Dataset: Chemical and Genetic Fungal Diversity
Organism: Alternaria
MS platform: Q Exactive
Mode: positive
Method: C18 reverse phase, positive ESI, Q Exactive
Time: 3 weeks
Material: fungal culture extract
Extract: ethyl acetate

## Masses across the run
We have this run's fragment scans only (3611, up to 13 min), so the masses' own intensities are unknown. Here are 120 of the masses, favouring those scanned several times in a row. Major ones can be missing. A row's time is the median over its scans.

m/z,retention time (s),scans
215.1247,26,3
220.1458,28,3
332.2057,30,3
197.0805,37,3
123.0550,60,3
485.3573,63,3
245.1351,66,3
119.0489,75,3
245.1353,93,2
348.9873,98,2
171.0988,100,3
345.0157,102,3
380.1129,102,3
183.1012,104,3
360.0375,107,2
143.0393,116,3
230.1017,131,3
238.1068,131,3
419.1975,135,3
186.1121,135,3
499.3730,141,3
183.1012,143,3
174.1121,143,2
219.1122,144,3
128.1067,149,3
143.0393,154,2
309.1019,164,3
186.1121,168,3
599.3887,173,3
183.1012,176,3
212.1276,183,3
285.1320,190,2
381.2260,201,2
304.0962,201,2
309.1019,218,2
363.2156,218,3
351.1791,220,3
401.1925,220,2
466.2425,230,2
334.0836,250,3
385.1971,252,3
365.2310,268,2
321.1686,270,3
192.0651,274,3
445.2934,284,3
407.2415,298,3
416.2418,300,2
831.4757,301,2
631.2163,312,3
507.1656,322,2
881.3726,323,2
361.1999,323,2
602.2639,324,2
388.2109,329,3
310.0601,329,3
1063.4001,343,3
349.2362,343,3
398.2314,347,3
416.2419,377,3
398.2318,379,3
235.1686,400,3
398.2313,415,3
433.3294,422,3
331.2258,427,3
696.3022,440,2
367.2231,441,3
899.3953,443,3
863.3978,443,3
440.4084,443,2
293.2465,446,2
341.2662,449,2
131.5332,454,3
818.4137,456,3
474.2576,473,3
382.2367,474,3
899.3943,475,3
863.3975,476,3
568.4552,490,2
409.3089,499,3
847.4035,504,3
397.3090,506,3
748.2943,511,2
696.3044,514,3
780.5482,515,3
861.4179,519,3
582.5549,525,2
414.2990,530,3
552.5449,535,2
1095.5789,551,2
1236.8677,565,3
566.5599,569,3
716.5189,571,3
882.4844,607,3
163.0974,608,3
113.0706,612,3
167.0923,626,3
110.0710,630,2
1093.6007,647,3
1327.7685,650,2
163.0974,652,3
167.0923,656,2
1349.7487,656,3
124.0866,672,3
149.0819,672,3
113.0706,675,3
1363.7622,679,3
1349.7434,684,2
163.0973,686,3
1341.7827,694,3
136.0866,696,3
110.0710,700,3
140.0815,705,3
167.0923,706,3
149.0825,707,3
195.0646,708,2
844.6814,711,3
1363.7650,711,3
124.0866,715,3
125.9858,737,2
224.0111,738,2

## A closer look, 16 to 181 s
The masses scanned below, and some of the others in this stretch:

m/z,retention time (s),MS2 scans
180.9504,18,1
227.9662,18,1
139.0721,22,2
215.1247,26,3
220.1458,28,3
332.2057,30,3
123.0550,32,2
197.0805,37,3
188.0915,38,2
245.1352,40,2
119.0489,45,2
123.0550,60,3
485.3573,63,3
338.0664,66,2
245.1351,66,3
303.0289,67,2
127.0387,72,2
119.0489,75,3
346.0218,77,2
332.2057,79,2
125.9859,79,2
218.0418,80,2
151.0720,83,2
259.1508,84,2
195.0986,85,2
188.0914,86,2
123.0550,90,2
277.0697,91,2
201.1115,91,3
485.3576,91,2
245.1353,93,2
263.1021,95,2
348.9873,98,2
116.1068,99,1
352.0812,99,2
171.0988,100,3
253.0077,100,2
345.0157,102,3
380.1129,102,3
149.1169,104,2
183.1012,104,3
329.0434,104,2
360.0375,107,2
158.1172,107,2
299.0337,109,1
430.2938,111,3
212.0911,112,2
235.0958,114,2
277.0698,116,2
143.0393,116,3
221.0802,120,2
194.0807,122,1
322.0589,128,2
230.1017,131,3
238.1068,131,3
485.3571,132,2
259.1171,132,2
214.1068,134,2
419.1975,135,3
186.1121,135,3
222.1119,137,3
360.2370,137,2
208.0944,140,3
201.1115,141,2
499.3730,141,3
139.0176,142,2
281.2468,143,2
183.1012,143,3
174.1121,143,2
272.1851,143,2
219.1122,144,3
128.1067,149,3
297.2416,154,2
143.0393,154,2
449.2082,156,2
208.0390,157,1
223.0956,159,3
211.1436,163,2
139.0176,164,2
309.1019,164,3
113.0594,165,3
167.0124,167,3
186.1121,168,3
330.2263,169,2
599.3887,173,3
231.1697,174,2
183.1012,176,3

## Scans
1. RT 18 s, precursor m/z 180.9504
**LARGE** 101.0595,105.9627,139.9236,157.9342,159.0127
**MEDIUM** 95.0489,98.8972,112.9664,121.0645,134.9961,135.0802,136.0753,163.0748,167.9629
Unknown.

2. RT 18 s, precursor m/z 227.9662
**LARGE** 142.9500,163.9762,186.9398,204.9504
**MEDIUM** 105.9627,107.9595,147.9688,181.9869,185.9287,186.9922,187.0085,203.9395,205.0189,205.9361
Ion formula probably C5H4NNaO6P+. Estimated probability 0.59.
Peak formulas, by exact mass:
142.9500 C2HNaO4P+ loss of C3H3NO2
186.9398 C3HNaO6P+ loss of C2H3N

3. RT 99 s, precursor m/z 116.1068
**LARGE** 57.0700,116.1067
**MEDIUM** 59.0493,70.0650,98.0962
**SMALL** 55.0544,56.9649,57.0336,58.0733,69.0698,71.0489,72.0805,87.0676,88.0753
Ion formula C6H14NO+; adduct and structure open. Estimated probability 1.00.
Peak formulas, by exact mass:
57.0336 C3H5O+ loss of C3H9N
57.0700 C4H9+ loss of C2H5NO
59.0493 C3H7O+ loss of C3H7N
69.0698 C5H9+ loss of CH5NO
70.0650 C4H8N+ loss of C2H6O
71.0489 C4H7O+ loss of C2H7N
88.0753 C4H10NO+ loss of C2H4
98.0962 C6H12N+ loss of H2O
116.1067 C6H14NO+ (precursor)

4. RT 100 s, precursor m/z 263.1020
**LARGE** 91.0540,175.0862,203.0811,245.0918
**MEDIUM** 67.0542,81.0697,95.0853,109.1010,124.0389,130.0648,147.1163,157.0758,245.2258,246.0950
C13H15N2O4+; most likely C13H14N2O4 as [M+H]+. No structure assigned. Estimated probability 0.98.
Peak formulas, by exact mass:
67.0542 C5H7+
81.0697 C6H9+
91.0540 C7H7+
95.0853 C7H11+
124.0389 C6H6NO2+
130.0648 C9H8N+
147.1163 C11H15+
157.0758 C10H9N2+
175.0862 C10H11N2O+ loss of C3H4O3
203.0811 C11H11N2O2+ loss of C2H4O2
245.0918 C13H13N2O3+ loss of H2O
Ranked candidates for C13H14N2O4 [M+H]+:
O=C(O)CC1NC(=O)C(Cc2ccccc2)NC1=O, p=0.46
none of these, p=0.54

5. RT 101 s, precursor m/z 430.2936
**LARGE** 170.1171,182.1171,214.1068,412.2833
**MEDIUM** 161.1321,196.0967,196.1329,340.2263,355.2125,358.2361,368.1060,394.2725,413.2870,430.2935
C26H39NO4, [M+H]+, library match (level 2). SMILES CCC(C)c1c(O)c(C(=O)C2C3C(C)CC(C)CC3C=CC2C2(C)OC2C)c(O)n1C.
Peak formulas, by exact mass:
161.1321 C12H17+
170.1171 C9H16NO2+ (*c1c(O)c(C(C)CC)n(C)c1O)
182.1171 C10H16NO2+
196.0967 C10H14NO3+ (*C(=O)c1c(O)c(C(C)CC)n(C)c1O)
196.1329 C11H18NO2+
214.1068 C10H16NO4+
340.2263 C22H30NO2+ loss of C4H10O2
358.2361 C22H32NO3+ (*C1C=CC2CC(C)CC(C)C2C1C(=O)c1c(O)c(C(C)CC)n(C)c1O)
394.2725 C26H36NO2+ loss of 2 H2O
412.2833 C26H38NO3+ loss of H2O
430.2935 C26H40NO4+ (precursor)

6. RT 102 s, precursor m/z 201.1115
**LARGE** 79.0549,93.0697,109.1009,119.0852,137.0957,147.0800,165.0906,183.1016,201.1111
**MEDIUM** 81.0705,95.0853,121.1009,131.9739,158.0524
Ion formula C10H17O4+; adduct and structure open. Estimated probability 1.00.
Peak formulas, by exact mass:
79.0549 C6H7+
81.0705 C6H9+
93.0697 C7H9+
95.0853 C7H11+
109.1009 C8H13+ loss of C2H4O4
119.0852 C9H11+
121.1009 C9H13+ loss of CH4O4
137.0957 C9H13O+ loss of CH2O2 + H2O
147.0800 C10H11O+ loss of 3 H2O
165.0906 C10H13O2+ loss of 2 H2O
183.1016 C10H15O3+ loss of H2O
201.1111 C10H17O4+ (precursor)

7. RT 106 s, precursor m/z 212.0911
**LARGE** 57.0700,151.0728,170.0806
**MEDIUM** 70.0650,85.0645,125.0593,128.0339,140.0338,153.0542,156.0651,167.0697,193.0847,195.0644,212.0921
Ion formula C10H14NO4+; adduct and structure open. Estimated probability 1.00.
Peak formulas, by exact mass:
57.0700 C4H9+
70.0650 C4H8N+
85.0645 C5H9O+
125.0593 C7H9O2+ loss of C3H5NO2
128.0339 C5H6NO3+ loss of C5H8O
140.0338 C6H6NO3+ loss of C4H8O
153.0542 C8H9O3+ loss of C2H5NO
156.0651 C7H10NO3+ loss of C3H4O
167.0697 C9H11O3+ loss of CH3NO
170.0806 C8H12NO3+ loss of C2H2O
195.0644 C10H11O4+ loss of NH3
212.0921 C10H14NO4+ (precursor)

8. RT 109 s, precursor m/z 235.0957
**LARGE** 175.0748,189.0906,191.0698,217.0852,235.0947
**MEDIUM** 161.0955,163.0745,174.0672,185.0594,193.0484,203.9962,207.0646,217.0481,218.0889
Ion formula C13H15O4+; adduct and structure open. Estimated probability 1.00.
Peak formulas, by exact mass:
161.0955 C11H13O+ loss of C2H2O3
163.0745 C10H11O2+ loss of C3H4O2
175.0748 C11H11O2+ loss of C2H4O2
185.0594 C12H9O2+
189.0906 C12H13O2+ loss of CH2O2
191.0698 C11H11O3+ loss of C2H4O
193.0484 C10H9O4+ loss of C3H6
207.0646 C11H11O4+ loss of C2H4
217.0852 C13H13O3+ loss of H2O
235.0947 C13H15O4+ (precursor)

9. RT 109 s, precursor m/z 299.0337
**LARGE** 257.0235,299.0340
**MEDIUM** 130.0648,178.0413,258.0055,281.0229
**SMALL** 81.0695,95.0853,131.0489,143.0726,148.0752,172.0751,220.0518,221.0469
C13H13Cl2N2O2+; most likely C13H12Cl2N2O2 as [M+H]+. No structure assigned. Estimated probability 0.85.
Peak formulas, by exact mass:
81.0695 C6H9+
95.0853 C7H11+
130.0648 C9H8N+
131.0489 C9H7O+
148.0752 C9H10NO+
172.0751 C11H10NO+
178.0413 C10H9ClN+
220.0518 C12H11ClNO+ loss of CH2ClNO
221.0469 C11H10ClN2O+ loss of C2H3ClO
257.0235 C11H11Cl2N2O+ loss of C2H2O
281.0229 C13H11Cl2N2O+ loss of H2O
299.0340 C13H13Cl2N2O2+ (precursor)

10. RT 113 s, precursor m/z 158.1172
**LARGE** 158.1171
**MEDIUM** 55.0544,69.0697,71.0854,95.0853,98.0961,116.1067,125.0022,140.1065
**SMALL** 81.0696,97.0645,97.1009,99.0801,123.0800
Ion formula C8H16NO2+; adduct and structure open. Estimated probability 0.99.
Peak formulas, by exact mass:
55.0544 C4H7+
69.0697 C5H9+ loss of C3H7NO2
71.0854 C5H11+ loss of C3H5NO2
81.0696 C6H9+ loss of C2H7NO2
95.0853 C7H11+ loss of CH5NO2
97.0645 C6H9O+ loss of C2H7NO
97.1009 C7H13+ loss of CH3NO2
98.0961 C6H12N+ loss of C2H4O2
99.0801 C6H11O+ loss of C2H5NO
116.1067 C6H14NO+ loss of C2H2O
123.0800 C8H11O+ loss of H2O + NH3
140.1065 C8H14NO+ loss of H2O
158.1171 C8H16NO2+ (precursor)

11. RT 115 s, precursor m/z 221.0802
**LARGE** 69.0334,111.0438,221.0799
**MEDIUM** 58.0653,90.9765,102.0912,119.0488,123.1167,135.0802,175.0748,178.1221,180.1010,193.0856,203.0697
Ion formula C12H13O4+; adduct and structure open. Estimated probability 0.99.
Peak formulas, by exact mass:
69.0334 C4H5O+
111.0438 C6H7O2+
119.0488 C8H7O+
135.0802 C9H11O+ loss of C3H2O3
175.0748 C11H11O2+ loss of CH2O2
193.0856 C11H13O3+ loss of CO
203.0697 C12H11O3+ loss of H2O
221.0799 C12H13O4+ (precursor)

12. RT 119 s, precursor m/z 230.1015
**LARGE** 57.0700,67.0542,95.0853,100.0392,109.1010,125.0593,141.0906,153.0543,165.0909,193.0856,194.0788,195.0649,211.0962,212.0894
Ion formula C10H16NO5+; adduct and structure open. Estimated probability 0.99.
Peak formulas, by exact mass:
57.0700 C4H9+
67.0542 C5H7+
95.0853 C7H11+
100.0392 C4H6NO2+
109.1010 C8H13+
125.0593 C7H9O2+
141.0906 C8H13O2+ loss of C2H3NO3
153.0543 C8H9O3+ loss of C2H7NO2
195.0649 C10H11O4+ loss of H2O + NH3

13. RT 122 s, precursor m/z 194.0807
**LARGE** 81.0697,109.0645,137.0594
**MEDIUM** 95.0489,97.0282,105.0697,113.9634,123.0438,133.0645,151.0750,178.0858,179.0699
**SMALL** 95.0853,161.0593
Ion formula C10H12NO3+; adduct and structure open. Estimated probability 0.96.
Peak formulas, by exact mass:
81.0697 C6H9+
95.0489 C6H7O+ loss of C4H5NO2
95.0853 C7H11+ loss of C3HNO3
97.0282 C5H5O2+ loss of C5H7NO
105.0697 C8H9+ loss of C2H3NO3
109.0645 C7H9O+ loss of C3H3NO2
123.0438 C7H7O2+ loss of C3H5NO
133.0645 C9H9O+ loss of CH3NO2
137.0594 C8H9O2+ loss of C2H3NO
151.0750 C9H11O2+ loss of HNCO

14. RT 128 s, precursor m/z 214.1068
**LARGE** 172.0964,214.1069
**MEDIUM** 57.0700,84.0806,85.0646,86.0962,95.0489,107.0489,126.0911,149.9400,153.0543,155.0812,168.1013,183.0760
C10H16NO4+; most likely C10H15NO4 as [M+H]+. No structure assigned. Estimated probability 0.76.
Peak formulas, by exact mass:
57.0700 C4H9+
84.0806 C5H10N+
85.0646 C5H9O+
86.0962 C5H12N+
95.0489 C6H7O+
107.0489 C7H7O+
126.0911 C7H12NO+ loss of C3H4O3
153.0543 C8H9O3+ loss of C2H7NO
168.1013 C9H14NO2+ loss of CH2O2
172.0964 C8H14NO3+ loss of C2H2O
214.1069 C10H16NO4+ (precursor)

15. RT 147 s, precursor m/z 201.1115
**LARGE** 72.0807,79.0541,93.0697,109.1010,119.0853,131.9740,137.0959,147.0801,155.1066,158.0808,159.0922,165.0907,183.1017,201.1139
Ion formula probably C10H17O4+. Estimated probability 0.77.
Peak formulas, by exact mass:
79.0541 C6H7+
93.0697 C7H9+
109.1010 C8H13+ loss of C2H4O4
119.0853 C9H11+
137.0959 C9H13O+ loss of CH2O2 + H2O
147.0801 C10H11O+ loss of 3 H2O
155.1066 C9H15O2+ loss of CH2O2
165.0907 C10H13O2+ loss of 2 H2O
183.1017 C10H15O3+ loss of H2O
201.1139 C10H17O4+ (precursor)

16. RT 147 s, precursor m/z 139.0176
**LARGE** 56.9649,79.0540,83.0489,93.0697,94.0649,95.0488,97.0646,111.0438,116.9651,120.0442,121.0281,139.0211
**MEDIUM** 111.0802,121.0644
Not annotated.

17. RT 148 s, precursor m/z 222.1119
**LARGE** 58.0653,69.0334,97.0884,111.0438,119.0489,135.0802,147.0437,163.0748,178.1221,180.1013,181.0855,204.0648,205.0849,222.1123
Ion formula C12H16NO3+; adduct and structure open. Estimated probability 1.00.
Peak formulas, by exact mass:
58.0653 C3H8N+
69.0334 C4H5O+
111.0438 C6H7O2+
119.0489 C8H7O+
135.0802 C9H11O+ loss of C3H5NO2
147.0437 C9H7O2+ loss of C3H9NO
163.0748 C10H11O2+ loss of C2H5NO
178.1221 C11H16NO+ loss of CO2
180.1013 C10H14NO2+ loss of C2H2O
181.0855 C10H13O3+ loss of C2H3N
205.0849 C12H13O3+ loss of NH3
222.1123 C12H16NO3+ (precursor)

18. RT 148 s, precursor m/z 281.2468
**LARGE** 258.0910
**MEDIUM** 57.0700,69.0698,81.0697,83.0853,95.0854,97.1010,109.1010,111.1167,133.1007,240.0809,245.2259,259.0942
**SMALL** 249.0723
Ion formula C18H33O2+; adduct and structure open. Some main peaks are unassigned, so the spectrum may be mixed.

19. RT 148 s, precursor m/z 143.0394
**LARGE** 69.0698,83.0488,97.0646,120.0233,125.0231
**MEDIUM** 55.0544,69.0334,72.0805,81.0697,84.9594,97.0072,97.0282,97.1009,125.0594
Low-mass fragments fit 97.0646 C6H9O+, 83.0488 C5H7O+, 81.0697 C6H9+, 69.0698 C5H9+, 69.0334 C4H5O+.

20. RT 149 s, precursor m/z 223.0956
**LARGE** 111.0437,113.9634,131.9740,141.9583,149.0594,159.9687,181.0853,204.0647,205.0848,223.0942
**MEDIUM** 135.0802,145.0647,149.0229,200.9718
Precursor loses H2O to 205.0848, C2H2O to 181.0853. Low-mass fragments fit 135.0802 C9H11O+, 111.0437 C6H7O2+.

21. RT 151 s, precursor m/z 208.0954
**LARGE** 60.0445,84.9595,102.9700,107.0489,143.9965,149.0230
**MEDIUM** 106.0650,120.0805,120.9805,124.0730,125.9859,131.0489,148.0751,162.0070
Ion formula probably C11H14NO3+. Some main peaks are unassigned, so the spectrum may be mixed.

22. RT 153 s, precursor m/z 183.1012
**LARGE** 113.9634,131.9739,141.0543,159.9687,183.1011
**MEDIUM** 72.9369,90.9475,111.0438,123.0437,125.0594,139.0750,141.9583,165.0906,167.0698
C10H15O3+; most likely C10H14O3 as [M+H]+. No structure assigned.

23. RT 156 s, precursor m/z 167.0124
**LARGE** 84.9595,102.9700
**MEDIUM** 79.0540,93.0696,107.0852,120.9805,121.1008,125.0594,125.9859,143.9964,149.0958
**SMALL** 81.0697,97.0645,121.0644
Reads as inorganic or metal-containing ion. Estimated probability 0.80.

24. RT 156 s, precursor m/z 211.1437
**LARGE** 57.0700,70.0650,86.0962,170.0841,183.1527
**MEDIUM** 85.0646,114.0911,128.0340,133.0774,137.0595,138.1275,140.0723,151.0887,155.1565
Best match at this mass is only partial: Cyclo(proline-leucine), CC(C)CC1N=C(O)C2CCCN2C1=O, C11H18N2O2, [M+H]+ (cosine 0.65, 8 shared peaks). Candidate ion formulas, none certain: C11H19N2O2+ 0.21. Low-mass fragments fit 138.1275 C9H16N+, 137.0595 C8H9O2+, 114.0911 C6H12NO+, 86.0962 C5H12N+, 85.0646 C5H9O+, 70.0650 C4H8N+, 57.0700 C4H9+. Commonly read as 86.0962 (leucine or isoleucine immonium), 70.0650 (proline immonium), though other structures fit.

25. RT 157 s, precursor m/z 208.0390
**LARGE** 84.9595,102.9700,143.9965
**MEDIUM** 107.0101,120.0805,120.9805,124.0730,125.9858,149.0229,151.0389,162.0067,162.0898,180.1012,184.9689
Reads as calcium adduct ion (CaC7H10N3O2+). This scan alone may not settle the call. Estimated probability 0.79.

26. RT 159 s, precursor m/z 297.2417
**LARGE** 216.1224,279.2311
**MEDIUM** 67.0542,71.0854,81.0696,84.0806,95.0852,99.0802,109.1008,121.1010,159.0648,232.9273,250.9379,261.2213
Ion formula C18H33O3+; adduct and structure open. Some main peaks are unassigned, so the spectrum may be mixed.

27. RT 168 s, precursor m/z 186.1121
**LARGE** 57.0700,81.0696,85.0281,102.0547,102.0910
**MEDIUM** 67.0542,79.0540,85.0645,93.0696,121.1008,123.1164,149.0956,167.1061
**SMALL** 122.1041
C9H16NO3+; most likely C9H15NO3 as [M+H]+. No structure assigned. Estimated probability 0.83.
Peak formulas, by exact mass:
57.0700 C4H9+
67.0542 C5H7+
79.0540 C6H7+
81.0696 C6H9+
85.0281 C4H5O2+
85.0645 C5H9O+
93.0696 C7H9+ loss of C2H7NO3
102.0547 C4H8NO2+ loss of C5H8O
102.0910 C5H12NO+ loss of C4H4O2
Ranked candidates for C9H15NO3 [M+H]+:
CC(=O)CC(=O)NC(=O)CC(C)C (in silico), p=0.07
2-methyl-N-(3-oxobutanoyl)butanamide, CCC(C)C(=O)NC(=O)CC(C)=O, p=0.06
N-(3-oxobutanoyl)pentanamide, CCCCC(=O)NC(=O)CC(C)=O, p=0.04
none of these, p=0.83

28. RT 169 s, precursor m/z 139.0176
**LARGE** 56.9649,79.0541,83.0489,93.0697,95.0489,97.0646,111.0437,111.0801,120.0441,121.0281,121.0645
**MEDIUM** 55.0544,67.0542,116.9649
Low-mass fragments fit 55.0544 C4H7+.

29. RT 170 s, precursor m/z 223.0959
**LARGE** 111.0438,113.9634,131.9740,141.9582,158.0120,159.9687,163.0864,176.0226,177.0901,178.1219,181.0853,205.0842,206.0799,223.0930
Precursor loses C2H2O to 181.0853, CH2O2 to 177.0901. Low-mass fragments fit 111.0438 C6H7O2+.

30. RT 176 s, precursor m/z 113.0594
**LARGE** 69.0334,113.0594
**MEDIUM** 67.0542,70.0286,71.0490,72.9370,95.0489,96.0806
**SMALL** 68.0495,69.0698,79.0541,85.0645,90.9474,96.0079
Tentatively (Hydroxyethyl)methacrylate, C=C(C)C(=O)OCCO (C6H10O3, [M+H-H2O]+). Estimated probability 0.66.
Peak formulas, by exact mass:
67.0542 C5H7+ loss of CH2O2
69.0334 C4H5O+ loss of C2H4O
69.0698 C5H9+ loss of CO2
71.0490 C4H7O+ loss of C2H2O
85.0645 C5H9O+ loss of CO
95.0489 C6H7O+ loss of H2O
113.0594 C6H9O2+ (precursor)
Ranked candidates for C6H10O3 [M+H-H2O]+:
(Hydroxyethyl)methacrylate, C=C(C)C(=O)OCCO, p=0.66
none of these, p=0.34

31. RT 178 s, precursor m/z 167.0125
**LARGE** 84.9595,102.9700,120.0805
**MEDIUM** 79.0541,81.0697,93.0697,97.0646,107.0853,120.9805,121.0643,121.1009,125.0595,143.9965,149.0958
Reads as calcium adduct ion (CaC5H7N2O2+). Estimated probability 0.54.

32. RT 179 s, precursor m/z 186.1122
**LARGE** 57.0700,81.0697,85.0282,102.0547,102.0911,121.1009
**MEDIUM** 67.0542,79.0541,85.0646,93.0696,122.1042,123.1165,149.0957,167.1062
C9H16NO3+; most likely C9H15NO3 as [M+H]+. No structure assigned. Estimated probability 0.83.
Peak formulas, by exact mass:
57.0700 C4H9+
67.0542 C5H7+
79.0541 C6H7+
81.0697 C6H9+
85.0282 C4H5O2+
85.0646 C5H9O+
93.0696 C7H9+ loss of C2H7NO3
102.0547 C4H8NO2+ loss of C5H8O
102.0911 C5H12NO+ loss of C4H4O2
Ranked candidates for C9H15NO3 [M+H]+:
CC(=O)CC(=O)NC(=O)CC(C)C (in silico), p=0.07
2-methyl-N-(3-oxobutanoyl)butanamide, CCC(C)C(=O)NC(=O)CC(C)=O, p=0.06
N-(3-oxobutanoyl)pentanamide, CCCCC(=O)NC(=O)CC(C)=O, p=0.04
none of these, p=0.83

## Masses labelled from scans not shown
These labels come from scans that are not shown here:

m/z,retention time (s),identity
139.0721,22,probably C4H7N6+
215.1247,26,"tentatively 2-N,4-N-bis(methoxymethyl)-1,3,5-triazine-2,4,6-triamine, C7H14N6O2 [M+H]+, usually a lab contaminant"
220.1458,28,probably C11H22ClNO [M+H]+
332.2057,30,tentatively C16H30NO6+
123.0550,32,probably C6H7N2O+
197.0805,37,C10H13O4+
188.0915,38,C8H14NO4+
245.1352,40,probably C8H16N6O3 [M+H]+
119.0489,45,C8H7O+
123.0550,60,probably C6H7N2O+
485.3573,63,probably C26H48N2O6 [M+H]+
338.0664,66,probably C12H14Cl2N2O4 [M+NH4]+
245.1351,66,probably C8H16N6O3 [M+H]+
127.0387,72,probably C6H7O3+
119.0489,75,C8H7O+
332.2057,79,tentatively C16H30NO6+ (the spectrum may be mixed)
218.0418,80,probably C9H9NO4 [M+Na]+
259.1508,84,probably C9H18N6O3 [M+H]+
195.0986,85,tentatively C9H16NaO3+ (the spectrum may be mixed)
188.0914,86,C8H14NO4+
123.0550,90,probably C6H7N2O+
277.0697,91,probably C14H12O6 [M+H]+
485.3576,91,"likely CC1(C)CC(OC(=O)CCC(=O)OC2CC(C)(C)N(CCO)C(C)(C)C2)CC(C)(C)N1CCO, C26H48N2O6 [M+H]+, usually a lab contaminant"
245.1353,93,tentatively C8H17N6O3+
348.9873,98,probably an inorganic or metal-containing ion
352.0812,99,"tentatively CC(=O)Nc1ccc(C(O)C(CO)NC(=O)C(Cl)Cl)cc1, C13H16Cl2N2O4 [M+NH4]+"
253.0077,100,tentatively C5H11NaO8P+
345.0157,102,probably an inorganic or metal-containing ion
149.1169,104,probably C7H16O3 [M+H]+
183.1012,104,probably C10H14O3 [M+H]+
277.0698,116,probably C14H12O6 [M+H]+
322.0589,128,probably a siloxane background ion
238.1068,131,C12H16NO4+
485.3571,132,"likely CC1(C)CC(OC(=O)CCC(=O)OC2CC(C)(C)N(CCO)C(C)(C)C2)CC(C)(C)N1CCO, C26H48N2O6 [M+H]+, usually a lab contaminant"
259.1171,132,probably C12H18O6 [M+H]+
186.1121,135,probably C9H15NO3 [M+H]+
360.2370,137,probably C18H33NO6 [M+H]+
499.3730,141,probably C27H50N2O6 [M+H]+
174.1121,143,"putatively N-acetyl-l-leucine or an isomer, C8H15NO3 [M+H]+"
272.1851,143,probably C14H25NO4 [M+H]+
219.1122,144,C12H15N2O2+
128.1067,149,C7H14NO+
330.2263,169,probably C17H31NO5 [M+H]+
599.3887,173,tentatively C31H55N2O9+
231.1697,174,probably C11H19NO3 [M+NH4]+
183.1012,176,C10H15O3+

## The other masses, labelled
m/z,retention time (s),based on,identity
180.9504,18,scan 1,unknown
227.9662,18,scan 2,tentatively C5H4NNaO6P+
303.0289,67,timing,probably [M+H-H2O]+ of the molecule that gives 338.0664 (C12H14Cl2N2O4)
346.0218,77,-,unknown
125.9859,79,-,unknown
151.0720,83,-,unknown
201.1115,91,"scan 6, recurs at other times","C10H17O4+ (perhaps background, or a peak's tail)"
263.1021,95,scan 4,probably C13H14N2O4 [M+H]+
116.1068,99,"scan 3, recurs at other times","C6H14NO+ (perhaps background, or a peak's tail)"
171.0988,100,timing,probably [M+Na]+ of the molecule that gives 149.1169 (C7H16O3)
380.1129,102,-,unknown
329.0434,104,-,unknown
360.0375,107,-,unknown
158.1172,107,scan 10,C8H16NO2+
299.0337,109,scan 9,probably C13H12Cl2N2O2 [M+H]+
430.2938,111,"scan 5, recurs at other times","putatively CCC(C)c1c(O)c(C(=O)C2C3C(C)CC(C)CC3C=CC2C2(C)OC2C)c(O)n1C, C26H39NO4 [M+H]+ (perhaps background, or a peak's tail)"
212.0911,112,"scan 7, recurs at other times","C10H14NO4+ (perhaps background, or a peak's tail)"
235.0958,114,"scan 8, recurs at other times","C13H15O4+ (perhaps background, or a peak's tail)"
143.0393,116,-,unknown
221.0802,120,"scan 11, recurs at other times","C12H13O4+ (perhaps background, or a peak's tail)"
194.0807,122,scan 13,C10H12NO3+
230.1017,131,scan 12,C10H16NO5+
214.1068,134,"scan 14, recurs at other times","probably C10H15NO4 [M+H]+ (perhaps background, or a peak's tail)"
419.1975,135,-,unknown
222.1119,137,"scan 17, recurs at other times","C12H16NO3+ (perhaps background, or a peak's tail)"
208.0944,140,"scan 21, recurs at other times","tentatively C11H14NO3+ (the spectrum may be mixed) (perhaps background, or a peak's tail)"
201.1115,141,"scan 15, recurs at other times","tentatively C10H17O4+ (perhaps background, or a peak's tail)"
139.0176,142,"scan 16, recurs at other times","unknown (perhaps background, or a peak's tail)"
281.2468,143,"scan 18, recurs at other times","probably C18H33O2+ (the spectrum may be mixed) (perhaps background, or a peak's tail)"
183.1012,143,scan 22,probably C10H14O3 [M+H]+
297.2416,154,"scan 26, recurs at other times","probably C18H33O3+ (the spectrum may be mixed) (perhaps background, or a peak's tail)"
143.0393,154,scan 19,unknown
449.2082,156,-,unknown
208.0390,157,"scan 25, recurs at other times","probably a calcium adduct ion (perhaps background, or a peak's tail)"
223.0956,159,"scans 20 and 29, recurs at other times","unknown (perhaps background, or a peak's tail)"
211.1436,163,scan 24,unknown
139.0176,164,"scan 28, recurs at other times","unknown (perhaps background, or a peak's tail)"
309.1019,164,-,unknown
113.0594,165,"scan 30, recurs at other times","tentatively (Hydroxyethyl)methacrylate, C6H10O3 [M+H-H2O]+, usually a lab contaminant (perhaps background, or a peak's tail)"
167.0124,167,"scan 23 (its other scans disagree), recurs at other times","probably an inorganic or metal-containing ion (perhaps background, or a peak's tail)"
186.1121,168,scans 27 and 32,probably C9H15NO3 [M+H]+

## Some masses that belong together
- At 66 s, 2 masses probably come from one molecule, C12H14Cl2N2O4: 338.0664 [M+NH4]+ and 303.0289 [M+H-H2O]+.
- At 104 s, 2 masses probably come from one molecule, C7H16O3: 149.1169 [M+H]+ and 171.0988 [M+Na]+.